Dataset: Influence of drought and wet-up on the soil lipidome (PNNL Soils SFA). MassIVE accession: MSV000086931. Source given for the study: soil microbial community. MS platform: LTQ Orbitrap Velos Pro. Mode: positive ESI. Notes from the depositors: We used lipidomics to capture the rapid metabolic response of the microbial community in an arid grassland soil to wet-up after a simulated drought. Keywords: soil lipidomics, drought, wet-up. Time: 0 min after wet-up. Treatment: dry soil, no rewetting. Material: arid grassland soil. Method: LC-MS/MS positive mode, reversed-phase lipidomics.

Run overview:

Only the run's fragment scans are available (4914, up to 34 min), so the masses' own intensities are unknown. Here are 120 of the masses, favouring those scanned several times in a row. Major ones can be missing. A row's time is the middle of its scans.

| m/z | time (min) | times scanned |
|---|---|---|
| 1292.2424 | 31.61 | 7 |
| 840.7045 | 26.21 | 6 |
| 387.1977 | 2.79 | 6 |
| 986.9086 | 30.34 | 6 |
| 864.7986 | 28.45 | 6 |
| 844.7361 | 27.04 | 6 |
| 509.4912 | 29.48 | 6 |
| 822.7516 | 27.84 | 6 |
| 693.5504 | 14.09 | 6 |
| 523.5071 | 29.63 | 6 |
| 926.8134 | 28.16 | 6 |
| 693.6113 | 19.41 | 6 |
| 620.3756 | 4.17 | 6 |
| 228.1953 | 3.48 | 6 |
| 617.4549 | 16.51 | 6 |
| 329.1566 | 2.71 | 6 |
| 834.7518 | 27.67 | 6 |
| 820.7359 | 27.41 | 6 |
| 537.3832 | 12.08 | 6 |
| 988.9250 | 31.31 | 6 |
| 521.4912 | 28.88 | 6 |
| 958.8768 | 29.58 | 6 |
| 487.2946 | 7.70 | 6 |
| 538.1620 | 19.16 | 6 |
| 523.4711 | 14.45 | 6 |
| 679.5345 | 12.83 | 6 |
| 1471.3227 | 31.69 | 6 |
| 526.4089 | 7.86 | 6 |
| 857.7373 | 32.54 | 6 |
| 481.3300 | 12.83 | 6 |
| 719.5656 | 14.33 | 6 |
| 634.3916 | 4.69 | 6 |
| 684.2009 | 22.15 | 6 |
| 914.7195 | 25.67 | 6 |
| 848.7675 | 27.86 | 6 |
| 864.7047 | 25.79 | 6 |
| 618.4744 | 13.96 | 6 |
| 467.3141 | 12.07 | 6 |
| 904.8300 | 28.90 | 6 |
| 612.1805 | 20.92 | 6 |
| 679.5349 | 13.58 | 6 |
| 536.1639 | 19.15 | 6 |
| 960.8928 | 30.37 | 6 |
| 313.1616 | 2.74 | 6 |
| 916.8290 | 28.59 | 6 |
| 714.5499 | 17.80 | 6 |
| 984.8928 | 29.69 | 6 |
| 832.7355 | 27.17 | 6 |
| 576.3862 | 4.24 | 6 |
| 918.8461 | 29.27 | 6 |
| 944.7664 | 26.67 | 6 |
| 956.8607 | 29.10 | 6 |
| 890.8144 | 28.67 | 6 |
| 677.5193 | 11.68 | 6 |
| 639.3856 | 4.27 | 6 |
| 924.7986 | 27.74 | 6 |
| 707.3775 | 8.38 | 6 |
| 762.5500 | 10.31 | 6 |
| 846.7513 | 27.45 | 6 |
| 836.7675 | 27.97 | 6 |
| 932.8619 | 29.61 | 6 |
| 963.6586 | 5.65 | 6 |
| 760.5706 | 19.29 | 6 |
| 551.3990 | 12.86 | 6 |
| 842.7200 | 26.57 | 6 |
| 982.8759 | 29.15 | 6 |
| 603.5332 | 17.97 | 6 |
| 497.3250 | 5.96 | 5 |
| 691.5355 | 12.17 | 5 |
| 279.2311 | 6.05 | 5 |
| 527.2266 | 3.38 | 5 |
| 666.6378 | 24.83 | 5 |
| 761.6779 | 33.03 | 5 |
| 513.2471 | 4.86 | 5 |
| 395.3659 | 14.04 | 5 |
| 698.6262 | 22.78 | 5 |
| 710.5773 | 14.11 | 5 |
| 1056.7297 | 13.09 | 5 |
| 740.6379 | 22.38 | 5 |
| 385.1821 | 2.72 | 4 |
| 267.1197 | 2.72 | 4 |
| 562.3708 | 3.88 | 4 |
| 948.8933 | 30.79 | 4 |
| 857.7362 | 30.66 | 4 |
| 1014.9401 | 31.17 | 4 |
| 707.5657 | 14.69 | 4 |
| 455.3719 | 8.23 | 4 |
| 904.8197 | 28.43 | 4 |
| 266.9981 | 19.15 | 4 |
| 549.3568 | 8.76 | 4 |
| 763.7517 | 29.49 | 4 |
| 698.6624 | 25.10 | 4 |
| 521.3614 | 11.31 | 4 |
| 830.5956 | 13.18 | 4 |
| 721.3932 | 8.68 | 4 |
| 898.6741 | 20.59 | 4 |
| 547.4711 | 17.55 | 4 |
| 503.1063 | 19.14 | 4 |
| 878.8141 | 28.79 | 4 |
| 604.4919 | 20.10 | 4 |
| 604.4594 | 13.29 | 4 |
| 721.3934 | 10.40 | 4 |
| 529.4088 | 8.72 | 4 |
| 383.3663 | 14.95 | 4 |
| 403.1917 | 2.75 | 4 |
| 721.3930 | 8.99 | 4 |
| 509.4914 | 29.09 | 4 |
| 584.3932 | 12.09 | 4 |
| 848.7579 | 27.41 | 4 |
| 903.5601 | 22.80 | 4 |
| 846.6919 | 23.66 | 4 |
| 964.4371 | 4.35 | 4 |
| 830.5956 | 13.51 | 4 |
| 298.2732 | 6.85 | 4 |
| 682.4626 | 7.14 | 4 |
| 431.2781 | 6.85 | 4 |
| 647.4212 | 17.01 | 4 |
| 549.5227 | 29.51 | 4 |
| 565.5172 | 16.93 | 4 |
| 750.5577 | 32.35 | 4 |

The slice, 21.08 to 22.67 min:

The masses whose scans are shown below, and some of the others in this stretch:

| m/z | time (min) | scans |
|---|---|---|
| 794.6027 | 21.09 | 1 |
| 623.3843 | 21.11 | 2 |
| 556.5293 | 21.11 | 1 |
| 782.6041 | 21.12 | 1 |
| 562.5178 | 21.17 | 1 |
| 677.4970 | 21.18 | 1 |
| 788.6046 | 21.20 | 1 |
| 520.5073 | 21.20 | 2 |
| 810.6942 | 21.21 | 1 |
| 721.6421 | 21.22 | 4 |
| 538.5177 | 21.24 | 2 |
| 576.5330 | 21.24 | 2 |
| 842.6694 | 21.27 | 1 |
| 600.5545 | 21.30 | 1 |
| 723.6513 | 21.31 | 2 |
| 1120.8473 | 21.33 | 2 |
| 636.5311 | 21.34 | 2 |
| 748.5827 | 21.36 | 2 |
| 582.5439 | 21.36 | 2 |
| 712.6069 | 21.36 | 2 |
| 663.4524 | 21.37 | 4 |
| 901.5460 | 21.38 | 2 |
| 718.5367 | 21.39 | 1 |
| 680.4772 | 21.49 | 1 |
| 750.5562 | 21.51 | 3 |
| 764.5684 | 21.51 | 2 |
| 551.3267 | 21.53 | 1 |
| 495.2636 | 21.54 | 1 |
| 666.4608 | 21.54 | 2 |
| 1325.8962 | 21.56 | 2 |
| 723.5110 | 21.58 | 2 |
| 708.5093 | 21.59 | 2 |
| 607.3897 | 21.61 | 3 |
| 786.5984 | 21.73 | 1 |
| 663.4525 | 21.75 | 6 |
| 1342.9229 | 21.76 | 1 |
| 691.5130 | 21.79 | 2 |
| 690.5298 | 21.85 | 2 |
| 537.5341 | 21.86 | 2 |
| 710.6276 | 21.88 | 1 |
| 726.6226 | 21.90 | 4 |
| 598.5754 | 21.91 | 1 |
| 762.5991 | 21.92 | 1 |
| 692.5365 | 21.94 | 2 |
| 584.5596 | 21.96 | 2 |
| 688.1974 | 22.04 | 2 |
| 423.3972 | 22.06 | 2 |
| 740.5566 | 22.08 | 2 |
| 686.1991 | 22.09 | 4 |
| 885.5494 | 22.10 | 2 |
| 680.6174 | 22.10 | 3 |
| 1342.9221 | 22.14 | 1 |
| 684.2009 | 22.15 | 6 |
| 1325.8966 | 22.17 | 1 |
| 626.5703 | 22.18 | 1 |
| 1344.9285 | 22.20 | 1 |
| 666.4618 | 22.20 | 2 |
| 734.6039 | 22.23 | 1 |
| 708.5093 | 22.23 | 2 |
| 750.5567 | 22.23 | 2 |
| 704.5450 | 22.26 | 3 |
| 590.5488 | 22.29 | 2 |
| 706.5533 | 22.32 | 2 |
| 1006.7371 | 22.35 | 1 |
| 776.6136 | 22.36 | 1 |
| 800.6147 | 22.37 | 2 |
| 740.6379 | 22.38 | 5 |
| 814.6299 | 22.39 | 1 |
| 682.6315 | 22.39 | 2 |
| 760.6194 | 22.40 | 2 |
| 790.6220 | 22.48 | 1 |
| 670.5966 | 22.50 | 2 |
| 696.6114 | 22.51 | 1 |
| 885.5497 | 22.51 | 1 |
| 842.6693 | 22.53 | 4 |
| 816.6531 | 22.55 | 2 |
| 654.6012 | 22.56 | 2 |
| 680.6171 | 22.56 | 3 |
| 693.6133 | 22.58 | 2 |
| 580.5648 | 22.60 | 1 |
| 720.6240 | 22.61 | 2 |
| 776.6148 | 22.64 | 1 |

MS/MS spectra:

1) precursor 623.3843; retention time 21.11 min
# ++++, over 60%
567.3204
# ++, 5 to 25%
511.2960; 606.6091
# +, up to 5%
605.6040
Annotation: Neutral losses: C4H8 to 567.3204. Tentative formulas, best first: C38H56O5P+ 0.08. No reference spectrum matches.

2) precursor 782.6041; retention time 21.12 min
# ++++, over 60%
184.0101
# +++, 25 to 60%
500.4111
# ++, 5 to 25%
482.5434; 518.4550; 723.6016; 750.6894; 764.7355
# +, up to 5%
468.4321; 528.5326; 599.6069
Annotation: Best ion formula, uncertain: C45H85NO7P+. Much of the strong signal is not assigned to this ion.

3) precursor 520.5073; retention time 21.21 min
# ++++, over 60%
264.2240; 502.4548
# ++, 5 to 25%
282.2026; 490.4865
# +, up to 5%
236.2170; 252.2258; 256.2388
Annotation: Composition C34H66NO2+; not identified further. This scan alone may not settle the call. Much of the strong signal is not assigned to this ion.

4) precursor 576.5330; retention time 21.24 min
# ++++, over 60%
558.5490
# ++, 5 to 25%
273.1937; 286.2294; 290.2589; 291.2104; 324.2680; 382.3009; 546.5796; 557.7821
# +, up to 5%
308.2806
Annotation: Composition C37H70NO3+; not identified further. This scan alone may not settle the call. Much of the strong signal is not assigned to this ion.

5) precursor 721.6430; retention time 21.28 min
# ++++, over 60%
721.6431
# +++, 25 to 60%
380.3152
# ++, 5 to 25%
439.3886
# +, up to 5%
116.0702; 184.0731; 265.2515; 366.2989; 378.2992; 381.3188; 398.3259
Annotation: Tentative formulas, best first: C44H85N2O5+ 0.53. Under C44H85N2O5+: assigned ions: 439.3886 C26H51N2O3+, 398.3259 C23H44NO4+, 380.3152 C23H42NO3+, 265.2515 C18H33O+, 116.0702 C5H10NO2+. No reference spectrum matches.

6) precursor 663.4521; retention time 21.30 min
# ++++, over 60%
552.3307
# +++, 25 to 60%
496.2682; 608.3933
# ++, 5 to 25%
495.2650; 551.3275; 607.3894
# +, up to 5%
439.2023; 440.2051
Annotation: Ion C42H64O4P+, likely [M+H]+ of C42H63O4P; structure open. Much of the strong signal is not assigned to this ion.

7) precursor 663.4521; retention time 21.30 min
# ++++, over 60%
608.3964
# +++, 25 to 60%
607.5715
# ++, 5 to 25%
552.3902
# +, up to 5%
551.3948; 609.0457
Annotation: [M+H]+ of C42H63O4P; best candidate, uncertain: Tris(2,4-di-tert-butylphenyl)phosphate, CC(C)(C)c1ccc(OP(=O)(Oc2ccc(C(C)(C)C)cc2C(C)(C)C)Oc2ccc(C(C)(C)C)cc2C(C)(C)C)c(C(C)(C)C)c1. This scan alone may not settle the call.
Fragment ions:
- 608.3964 = C38H57O4P+•
Structure candidates for C42H63O4P [M+H]+, most likely first:
- Tris(2,4-di-tert-butylphenyl)phosphate, CC(C)(C)c1ccc(OP(=O)(Oc2ccc(C(C)(C)C)cc2C(C)(C)C)Oc2ccc(C(C)(C)C)cc2C(C)(C)C)c(C(C)(C)C)c1 (55%)
- none of these (45%)

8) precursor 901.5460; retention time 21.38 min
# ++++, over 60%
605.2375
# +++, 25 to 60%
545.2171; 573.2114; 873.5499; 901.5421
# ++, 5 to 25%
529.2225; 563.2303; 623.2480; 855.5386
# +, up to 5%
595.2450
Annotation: Best ion formula, uncertain: C55H73N4O7+.
Fragment ions:
- 901.5421 = C55H73N4O7+ precursor
- 873.5499 = C54H73N4O6+
- 855.5386 = C54H71N4O5+
- 623.2480 = C35H35N4O7+
- 605.2375 = C35H33N4O6+
- 573.2114 = C34H29N4O5+
- 545.2171 = C33H29N4O4+
Structure candidates for C55H72N4O7 [M+H]+, most likely first:
- C=Cc1c(C)c2cc3nc(c4c5[nH]c(cc6nc(cc1[nH]2)C(C=O)=C6CC)c(C)c5C(=O)C4(O)C(=O)OC)C(CCC(=O)OCC=C(C)CCCC(C)CCCC(C)CCCC(C)C)C3C (43%)
- none of these (57%)

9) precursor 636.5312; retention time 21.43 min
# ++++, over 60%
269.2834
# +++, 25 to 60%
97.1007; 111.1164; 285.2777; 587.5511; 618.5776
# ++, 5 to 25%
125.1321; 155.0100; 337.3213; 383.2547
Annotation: Likely the lipid PE O-30:0 (C35H74NO6P, [M+H]+).
Fragment ions:
- 383.2547 = C18H40O6P+
- 285.2777 = C18H37O2+
- 269.2834 = C18H37O+
- 155.0100 = C3H8O5P+
- 125.1321 = C9H17+
- 111.1164 = C8H15+
- 97.1007 = C7H13+

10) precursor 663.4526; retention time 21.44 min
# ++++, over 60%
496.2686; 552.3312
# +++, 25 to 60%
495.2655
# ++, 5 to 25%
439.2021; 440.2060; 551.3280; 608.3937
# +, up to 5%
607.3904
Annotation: Composition C42H64O4P+; not identified further.

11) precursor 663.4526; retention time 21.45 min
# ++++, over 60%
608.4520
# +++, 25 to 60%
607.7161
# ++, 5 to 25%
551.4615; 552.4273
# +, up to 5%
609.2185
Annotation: Composition C42H64O4P+; not identified further. This scan alone may not settle the call. Much of the strong signal is not assigned to this ion.

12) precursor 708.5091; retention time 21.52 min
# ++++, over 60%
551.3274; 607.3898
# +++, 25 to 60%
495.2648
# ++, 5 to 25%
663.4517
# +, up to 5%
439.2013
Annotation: Neutral losses: C2H7N to 663.4517. Tentative formulas, best first: C44H71NO4P+ 0.12. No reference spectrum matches.

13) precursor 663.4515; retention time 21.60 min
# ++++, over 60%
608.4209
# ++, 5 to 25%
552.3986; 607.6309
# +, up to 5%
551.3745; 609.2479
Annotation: Composition C42H64O4P+; not identified further. This scan alone may not settle the call.

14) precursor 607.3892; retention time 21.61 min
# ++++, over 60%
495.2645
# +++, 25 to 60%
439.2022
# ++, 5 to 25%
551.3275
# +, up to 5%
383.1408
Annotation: Ion C38H56O4P+, likely [M+H]+ of C38H55O4P; structure open. Likely class: Organic phosphoric acids and derivatives.
Fragment ions:
- 551.3275 = C34H48O4P+
- 495.2645 = C30H40O4P+
- 439.2022 = C26H32O4P+
Structure candidates for C38H55O4P [M+H]+, most likely first:
- CC(C)(C)c1ccc(OP(=O)(Oc2ccc(C(C)(C)C)cc2C(C)(C)C)Oc2ccc(C(C)(C)C)cc2C(C)(C)C)cc1 (in silico) (16%)
- (2-tert-butylphenyl) bis(2,4-ditert-butylphenyl) phosphate, CC(C)(C)c1ccc(OP(=O)(Oc2ccccc2C(C)(C)C)Oc2ccc(C(C)(C)C)cc2C(C)(C)C)c(C(C)(C)C)c1 (4%)
- none of these (80%)

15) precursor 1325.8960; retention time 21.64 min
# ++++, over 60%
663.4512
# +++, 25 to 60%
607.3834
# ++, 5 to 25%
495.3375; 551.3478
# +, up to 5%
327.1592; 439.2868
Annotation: Composition C84H127O8P2+; not identified further. Another ion of the same compound would help confirm this. Much of the strong signal is not assigned to this ion.

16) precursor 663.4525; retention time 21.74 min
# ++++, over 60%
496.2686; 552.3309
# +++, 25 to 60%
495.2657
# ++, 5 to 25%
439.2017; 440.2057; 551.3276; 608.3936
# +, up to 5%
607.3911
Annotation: Composition C42H64O4P+; not identified further.

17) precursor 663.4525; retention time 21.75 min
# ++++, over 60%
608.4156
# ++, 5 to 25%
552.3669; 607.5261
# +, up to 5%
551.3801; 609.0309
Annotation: Composition C42H64O4P+; not identified further. This scan alone may not settle the call.

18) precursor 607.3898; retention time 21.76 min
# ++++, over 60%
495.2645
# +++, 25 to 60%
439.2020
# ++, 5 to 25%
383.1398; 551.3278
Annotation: Ion C38H56O4P+, likely [M+H]+ of C38H55O4P; structure open. Likely class: Organic phosphoric acids and derivatives.
Fragment ions:
- 551.3278 = C34H48O4P+
- 495.2645 = C30H40O4P+
- 439.2020 = C26H32O4P+
- 383.1398 = C22H24O4P+
Structure candidates for C38H55O4P [M+H]+, most likely first:
- CC(C)(C)c1ccc(OP(=O)(Oc2ccc(C(C)(C)C)cc2C(C)(C)C)Oc2ccc(C(C)(C)C)cc2C(C)(C)C)cc1 (in silico) (16%)
- (2-tert-butylphenyl) bis(2,4-ditert-butylphenyl) phosphate, CC(C)(C)c1ccc(OP(=O)(Oc2ccccc2C(C)(C)C)Oc2ccc(C(C)(C)C)cc2C(C)(C)C)c(C(C)(C)C)c1 (4%)
- none of these (80%)

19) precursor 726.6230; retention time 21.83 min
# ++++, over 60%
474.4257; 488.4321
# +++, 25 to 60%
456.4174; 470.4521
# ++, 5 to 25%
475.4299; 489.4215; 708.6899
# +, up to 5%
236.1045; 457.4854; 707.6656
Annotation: Ion C43H84NO7+, likely [M+H]+ of C43H83NO7; structure open. This scan alone may not settle the call.
Fragment ions:
- 488.4321 = C28H58NO5+

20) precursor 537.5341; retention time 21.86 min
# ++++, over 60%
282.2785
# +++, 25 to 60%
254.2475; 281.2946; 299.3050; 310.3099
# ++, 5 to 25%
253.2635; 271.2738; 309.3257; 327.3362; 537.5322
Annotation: [M+H]+ of C34H68N2O2; a weak lead is N-[2-(hexadecanoylamino)ethyl]hexadecanamide, CCCCCCCCCCCCCCCC(=O)NCCNC(=O)CCCCCCCCCCCCCCC or something close to it. Likely class: Fatty Acyls.
Fragment ions:
- 537.5322 = C34H69N2O2+ precursor
- 327.3362 = C20H43N2O+
- 310.3099 = C20H40NO+
- 309.3257 = C20H41N2+
- 299.3050 = C18H39N2O+
- 282.2785 = C18H36NO+
- 281.2946 = C18H37N2+
- 271.2738 = C16H35N2O+
- 254.2475 = C16H32NO+
- 253.2635 = C16H33N2+

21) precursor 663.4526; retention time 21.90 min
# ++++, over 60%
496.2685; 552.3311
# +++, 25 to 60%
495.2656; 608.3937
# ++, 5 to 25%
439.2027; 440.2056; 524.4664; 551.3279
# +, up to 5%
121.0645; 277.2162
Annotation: Composition C42H64O4P+; not identified further.

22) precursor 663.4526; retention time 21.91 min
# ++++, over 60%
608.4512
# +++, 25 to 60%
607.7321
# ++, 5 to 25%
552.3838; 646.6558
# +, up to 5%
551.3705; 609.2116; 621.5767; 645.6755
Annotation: Composition C42H64O4P+; not identified further. This scan alone may not settle the call. Much of the strong signal is not assigned to this ion.

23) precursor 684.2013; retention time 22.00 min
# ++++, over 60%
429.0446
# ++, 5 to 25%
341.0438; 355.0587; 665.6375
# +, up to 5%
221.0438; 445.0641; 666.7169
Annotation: Reads as siloxane background ion. This scan alone may not settle the call.

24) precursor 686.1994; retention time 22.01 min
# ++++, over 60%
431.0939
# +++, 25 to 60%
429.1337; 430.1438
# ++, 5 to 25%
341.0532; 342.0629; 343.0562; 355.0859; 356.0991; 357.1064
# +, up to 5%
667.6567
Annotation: Reads as siloxane background ion. This scan alone may not settle the call.

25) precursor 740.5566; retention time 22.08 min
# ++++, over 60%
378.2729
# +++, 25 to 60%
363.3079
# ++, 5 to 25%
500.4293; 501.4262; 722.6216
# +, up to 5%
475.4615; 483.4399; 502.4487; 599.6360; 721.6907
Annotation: Composition C42H79NO7P+; not identified further. This scan alone may not settle the call.

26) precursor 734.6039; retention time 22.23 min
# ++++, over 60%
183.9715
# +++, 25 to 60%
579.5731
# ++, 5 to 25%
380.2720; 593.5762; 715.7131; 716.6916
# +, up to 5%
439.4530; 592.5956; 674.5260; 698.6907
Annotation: Best ion formula, uncertain: C41H85NO7P+.

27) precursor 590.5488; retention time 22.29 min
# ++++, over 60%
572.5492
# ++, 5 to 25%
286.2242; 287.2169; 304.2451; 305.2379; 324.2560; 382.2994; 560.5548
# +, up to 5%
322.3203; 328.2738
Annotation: Composition C38H72NO3+; not identified further. This scan alone may not settle the call. Much of the strong signal is not assigned to this ion.

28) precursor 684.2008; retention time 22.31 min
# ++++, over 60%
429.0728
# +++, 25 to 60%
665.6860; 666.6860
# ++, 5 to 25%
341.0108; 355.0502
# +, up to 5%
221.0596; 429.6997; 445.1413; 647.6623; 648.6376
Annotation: Reads as siloxane background ion. This scan alone may not settle the call.

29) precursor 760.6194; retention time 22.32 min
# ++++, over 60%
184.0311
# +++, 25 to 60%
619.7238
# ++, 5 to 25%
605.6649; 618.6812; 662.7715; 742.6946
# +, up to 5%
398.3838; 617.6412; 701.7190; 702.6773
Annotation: Tentatively the lipid PE O-38:1 (C43H86NO7P, [M+H]+).

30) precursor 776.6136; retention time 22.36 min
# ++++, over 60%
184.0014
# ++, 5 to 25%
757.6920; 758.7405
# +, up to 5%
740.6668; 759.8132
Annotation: Best ion formula, uncertain: C43H87NO8P+. This scan alone may not settle the call.

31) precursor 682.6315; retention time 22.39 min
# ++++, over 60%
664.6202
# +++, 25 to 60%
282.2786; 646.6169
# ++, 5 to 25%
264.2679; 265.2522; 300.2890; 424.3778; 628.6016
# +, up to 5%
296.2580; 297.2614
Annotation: Tentatively the lipid Cer 42:1;O4 (C42H83NO5, [M+H]+).
Fragment ions:
- 664.6202 = C42H82NO4+
- 628.6016 = C42H78NO2+
- 424.3778 = C26H50NO3+
- 300.2890 = C18H38NO2+
- 296.2580 = C18H34NO2+
- 282.2786 = C18H36NO+
- 265.2522 = C18H33O+
- 264.2679 = C18H34N+

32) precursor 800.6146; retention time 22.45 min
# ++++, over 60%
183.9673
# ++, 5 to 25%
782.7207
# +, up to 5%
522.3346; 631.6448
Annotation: Best ion formula, uncertain: C45H87NO8P+. This scan alone may not settle the call. Much of the strong signal is not assigned to this ion.

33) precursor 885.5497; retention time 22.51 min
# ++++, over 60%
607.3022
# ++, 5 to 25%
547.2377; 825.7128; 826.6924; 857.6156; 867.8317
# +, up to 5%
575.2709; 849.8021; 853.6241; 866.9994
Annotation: [M+H]+ of C55H72N4O6; a weak lead is Pheophytin-b, C=Cc1c(C)c2cc3nc(c4c5[nH]c(cc6nc(cc1[nH]2)C(C=O)=C6CC)c(C)c5C(=O)C4C(=O)OC)C(CCC(=O)OCC=C(C)CCCC(C)CCCC(C)CCCC(C)C)C3C or something close to it. Likely class: Tetrapyrroles and derivatives. This scan alone may not settle the call.
Fragment ions:
- 607.3022 = C39H43O6+

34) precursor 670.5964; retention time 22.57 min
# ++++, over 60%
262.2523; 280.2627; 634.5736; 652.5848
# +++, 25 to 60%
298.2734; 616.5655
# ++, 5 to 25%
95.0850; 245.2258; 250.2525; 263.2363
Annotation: Tentatively the lipid Cer 40:1;O5 (C40H79NO6, [M+H]+).
Fragment ions:
- 652.5848 = C40H78NO5+
- 634.5736 = C40H76NO4+
- 616.5655 = C40H74NO3+
- 298.2734 = C18H36NO2+
- 280.2627 = C18H34NO+
- 263.2363 = C18H31O+
- 262.2523 = C18H32N+
- 250.2525 = C17H32N+
- 245.2258 = C18H29+
- 95.0850 = C7H11+

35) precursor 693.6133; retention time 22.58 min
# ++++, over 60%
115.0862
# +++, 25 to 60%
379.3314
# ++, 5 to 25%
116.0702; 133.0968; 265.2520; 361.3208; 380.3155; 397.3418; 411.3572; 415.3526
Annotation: Ion C42H81N2O5+, likely [M+H]+ of C42H80N2O5; structure open.
Fragment ions:
- 415.3526 = C23H47N2O4+
- 411.3572 = C24H47N2O3+
- 397.3418 = C23H45N2O3+
- 380.3155 = C23H42NO3+
- 379.3314 = C23H43N2O2+
- 361.3208 = C23H41N2O+
- 265.2520 = C18H33O+
- 133.0968 = C5H13N2O2+
- 116.0702 = C5H10NO2+
- 115.0862 = C5H11N2O+
Structure candidates for C42H80N2O5 [M+H]+, most likely first:
- CCCCCCCCCCCCCCCC(CC(=O)NC(CCCN)C(=O)O)OC(=O)CCCCCCCCCC1CC1CCCCCC (24%)
- CCCCCCCCCC=CCCCCCCCC(=O)OC(CCCCCCCCC)CCCCCCCC(=O)NC(CCCN)C(=O)O (3%)
- CCCCCCCCC=CCCCCCCCCC(=O)OC(CCCCCCCCCCCCCCC)CC(=O)NC(CCCN)C(=O)O (in silico) (3%)
- none of these (70%)

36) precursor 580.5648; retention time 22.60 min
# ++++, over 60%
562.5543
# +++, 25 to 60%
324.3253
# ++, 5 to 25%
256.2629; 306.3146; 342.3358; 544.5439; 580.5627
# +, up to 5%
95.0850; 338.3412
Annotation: Tentatively the lipid Cer 37:1;O2 (C37H73NO3, [M+H]+).
Fragment ions:
- 580.5627 = C37H74NO3+ precursor
- 562.5543 = C37H72NO2+
- 544.5439 = C37H70NO+
- 342.3358 = C21H44NO2+
- 324.3253 = C21H42NO+
- 306.3146 = C21H40N+
- 256.2629 = C16H34NO+

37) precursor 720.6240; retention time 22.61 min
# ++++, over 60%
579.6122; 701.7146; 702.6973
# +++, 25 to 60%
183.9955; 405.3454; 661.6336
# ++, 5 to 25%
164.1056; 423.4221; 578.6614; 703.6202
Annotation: Best ion formula, uncertain: C41H87NO6P+. This scan alone may not settle the call.

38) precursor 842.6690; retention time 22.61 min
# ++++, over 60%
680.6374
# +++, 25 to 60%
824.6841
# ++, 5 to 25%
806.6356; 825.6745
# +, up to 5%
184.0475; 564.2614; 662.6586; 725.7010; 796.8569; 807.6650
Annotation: Best ion formula, uncertain: C48H92NO10+. This scan alone may not settle the call.

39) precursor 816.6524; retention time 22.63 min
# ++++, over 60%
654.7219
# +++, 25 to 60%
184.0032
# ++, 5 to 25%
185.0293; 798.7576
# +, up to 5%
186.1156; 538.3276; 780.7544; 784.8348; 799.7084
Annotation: Best ion formula, uncertain: C46H90NO10+. This scan alone may not settle the call. Much of the strong signal is not assigned to this ion.

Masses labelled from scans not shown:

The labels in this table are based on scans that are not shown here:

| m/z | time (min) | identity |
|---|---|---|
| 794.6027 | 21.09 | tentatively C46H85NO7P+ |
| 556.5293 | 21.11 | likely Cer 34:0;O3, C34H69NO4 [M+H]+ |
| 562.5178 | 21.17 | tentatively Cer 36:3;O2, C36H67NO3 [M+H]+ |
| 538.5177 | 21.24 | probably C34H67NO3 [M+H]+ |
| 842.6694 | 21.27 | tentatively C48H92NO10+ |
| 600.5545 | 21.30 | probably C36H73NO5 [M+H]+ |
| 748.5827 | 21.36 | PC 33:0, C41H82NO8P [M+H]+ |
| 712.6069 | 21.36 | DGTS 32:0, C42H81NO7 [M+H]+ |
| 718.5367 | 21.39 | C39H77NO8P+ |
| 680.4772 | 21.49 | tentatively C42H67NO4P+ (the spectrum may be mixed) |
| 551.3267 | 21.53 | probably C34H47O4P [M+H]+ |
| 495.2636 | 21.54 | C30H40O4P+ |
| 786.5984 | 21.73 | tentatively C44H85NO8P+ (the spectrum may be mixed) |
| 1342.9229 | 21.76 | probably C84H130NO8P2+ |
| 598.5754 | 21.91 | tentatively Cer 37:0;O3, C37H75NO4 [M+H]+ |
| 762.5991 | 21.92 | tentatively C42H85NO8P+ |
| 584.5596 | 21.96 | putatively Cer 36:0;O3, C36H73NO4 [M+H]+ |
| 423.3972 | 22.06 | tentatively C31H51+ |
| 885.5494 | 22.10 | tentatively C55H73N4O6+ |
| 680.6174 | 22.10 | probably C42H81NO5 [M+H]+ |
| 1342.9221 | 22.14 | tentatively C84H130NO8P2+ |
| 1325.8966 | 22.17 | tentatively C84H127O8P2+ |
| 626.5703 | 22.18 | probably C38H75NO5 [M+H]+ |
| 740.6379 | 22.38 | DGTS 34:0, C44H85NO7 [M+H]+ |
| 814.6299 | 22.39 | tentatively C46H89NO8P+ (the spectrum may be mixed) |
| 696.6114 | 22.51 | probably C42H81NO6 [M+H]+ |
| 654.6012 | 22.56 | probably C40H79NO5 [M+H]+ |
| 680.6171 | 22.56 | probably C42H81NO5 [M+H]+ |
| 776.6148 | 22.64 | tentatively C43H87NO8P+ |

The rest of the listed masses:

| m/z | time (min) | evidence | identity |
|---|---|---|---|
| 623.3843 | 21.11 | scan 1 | unassigned |
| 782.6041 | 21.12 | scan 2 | tentatively C45H85NO7P+ (the spectrum may be mixed) |
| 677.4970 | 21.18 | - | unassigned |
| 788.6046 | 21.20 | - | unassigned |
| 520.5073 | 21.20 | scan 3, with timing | probably [M+H-H2O]+ of the molecule that gives 538.5177 (C34H67NO3) |
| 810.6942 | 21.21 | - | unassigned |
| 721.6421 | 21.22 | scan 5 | unassigned |
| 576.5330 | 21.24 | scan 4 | probably C37H70NO3+ (the spectrum may be mixed) |
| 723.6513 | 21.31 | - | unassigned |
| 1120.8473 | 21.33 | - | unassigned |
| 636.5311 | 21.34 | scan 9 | likely PE O-30:0, C35H74NO6P [M+H]+ |
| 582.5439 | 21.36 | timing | probably [M+H-H2O]+ of the molecule that gives 600.5545 (C36H73NO5) |
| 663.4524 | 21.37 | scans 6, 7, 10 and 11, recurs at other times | tentatively Tris(2,4-di-tert-butylphenyl)phosphate, C42H63O4P [M+H]+, usually a lab contaminant (perhaps background, or a peak's tail) |
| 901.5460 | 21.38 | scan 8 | tentatively C55H73N4O7+ |
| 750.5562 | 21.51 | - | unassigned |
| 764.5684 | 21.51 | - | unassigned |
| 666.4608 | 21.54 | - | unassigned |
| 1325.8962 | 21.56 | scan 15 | probably C84H127O8P2+ (the spectrum may be mixed) |
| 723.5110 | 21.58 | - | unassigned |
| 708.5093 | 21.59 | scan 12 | unassigned |
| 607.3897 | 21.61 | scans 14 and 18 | probably C38H55O4P [M+H]+ |
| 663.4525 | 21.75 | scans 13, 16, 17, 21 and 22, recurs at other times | probably C42H64O4P+ (perhaps background, or a peak's tail) |
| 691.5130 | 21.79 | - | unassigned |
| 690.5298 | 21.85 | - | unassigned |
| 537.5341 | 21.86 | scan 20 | tentatively N-[2-(hexadecanoylamino)ethyl]hexadecanamide or an isomer, C34H68N2O2 [M+H]+, usually a lab contaminant |
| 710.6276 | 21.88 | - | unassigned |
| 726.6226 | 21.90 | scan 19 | probably C43H83NO7 [M+H]+ |
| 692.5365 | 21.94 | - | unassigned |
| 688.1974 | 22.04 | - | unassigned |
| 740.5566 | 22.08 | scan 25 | probably C42H79NO7P+ |
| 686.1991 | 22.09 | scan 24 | probably a siloxane background ion |
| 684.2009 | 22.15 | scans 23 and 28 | probably a siloxane background ion |
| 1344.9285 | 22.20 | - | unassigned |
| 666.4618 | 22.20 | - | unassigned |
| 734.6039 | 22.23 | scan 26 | tentatively C41H85NO7P+ |
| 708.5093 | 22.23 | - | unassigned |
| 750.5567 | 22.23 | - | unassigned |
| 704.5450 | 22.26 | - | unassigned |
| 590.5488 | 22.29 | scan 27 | probably C38H72NO3+ (the spectrum may be mixed) |
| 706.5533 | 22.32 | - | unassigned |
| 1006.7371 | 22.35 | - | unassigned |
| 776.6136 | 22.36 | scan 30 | tentatively C43H87NO8P+ |
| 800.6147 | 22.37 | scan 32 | tentatively C45H87NO8P+ (the spectrum may be mixed) |
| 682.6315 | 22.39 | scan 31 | tentatively Cer 42:1;O4, C42H83NO5 [M+H]+ |
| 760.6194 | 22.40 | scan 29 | tentatively PE O-38:1, C43H86NO7P [M+H]+ |
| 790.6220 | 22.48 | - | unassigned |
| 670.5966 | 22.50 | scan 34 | tentatively Cer 40:1;O5, C40H79NO6 [M+H]+ |
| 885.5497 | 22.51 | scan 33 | tentatively Pheophytin-b or an isomer, C55H72N4O6 [M+H]+ |
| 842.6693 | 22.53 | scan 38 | tentatively C48H92NO10+ |
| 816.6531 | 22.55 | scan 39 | tentatively C46H90NO10+ (the spectrum may be mixed) |
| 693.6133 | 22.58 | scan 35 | probably C42H80N2O5 [M+H]+ |
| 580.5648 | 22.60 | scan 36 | tentatively Cer 37:1;O2, C37H73NO3 [M+H]+ |
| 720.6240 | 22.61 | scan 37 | tentatively C41H87NO6P+ |

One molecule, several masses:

- At 21.24 min, 2 masses probably come from one molecule, C34H67NO3: 538.5177 [M+H]+ and 520.5073 [M+H-H2O]+.
- At 21.30 min, 2 masses probably come from one molecule, C36H73NO5: 600.5545 [M+H]+ and 582.5439 [M+H-H2O]+.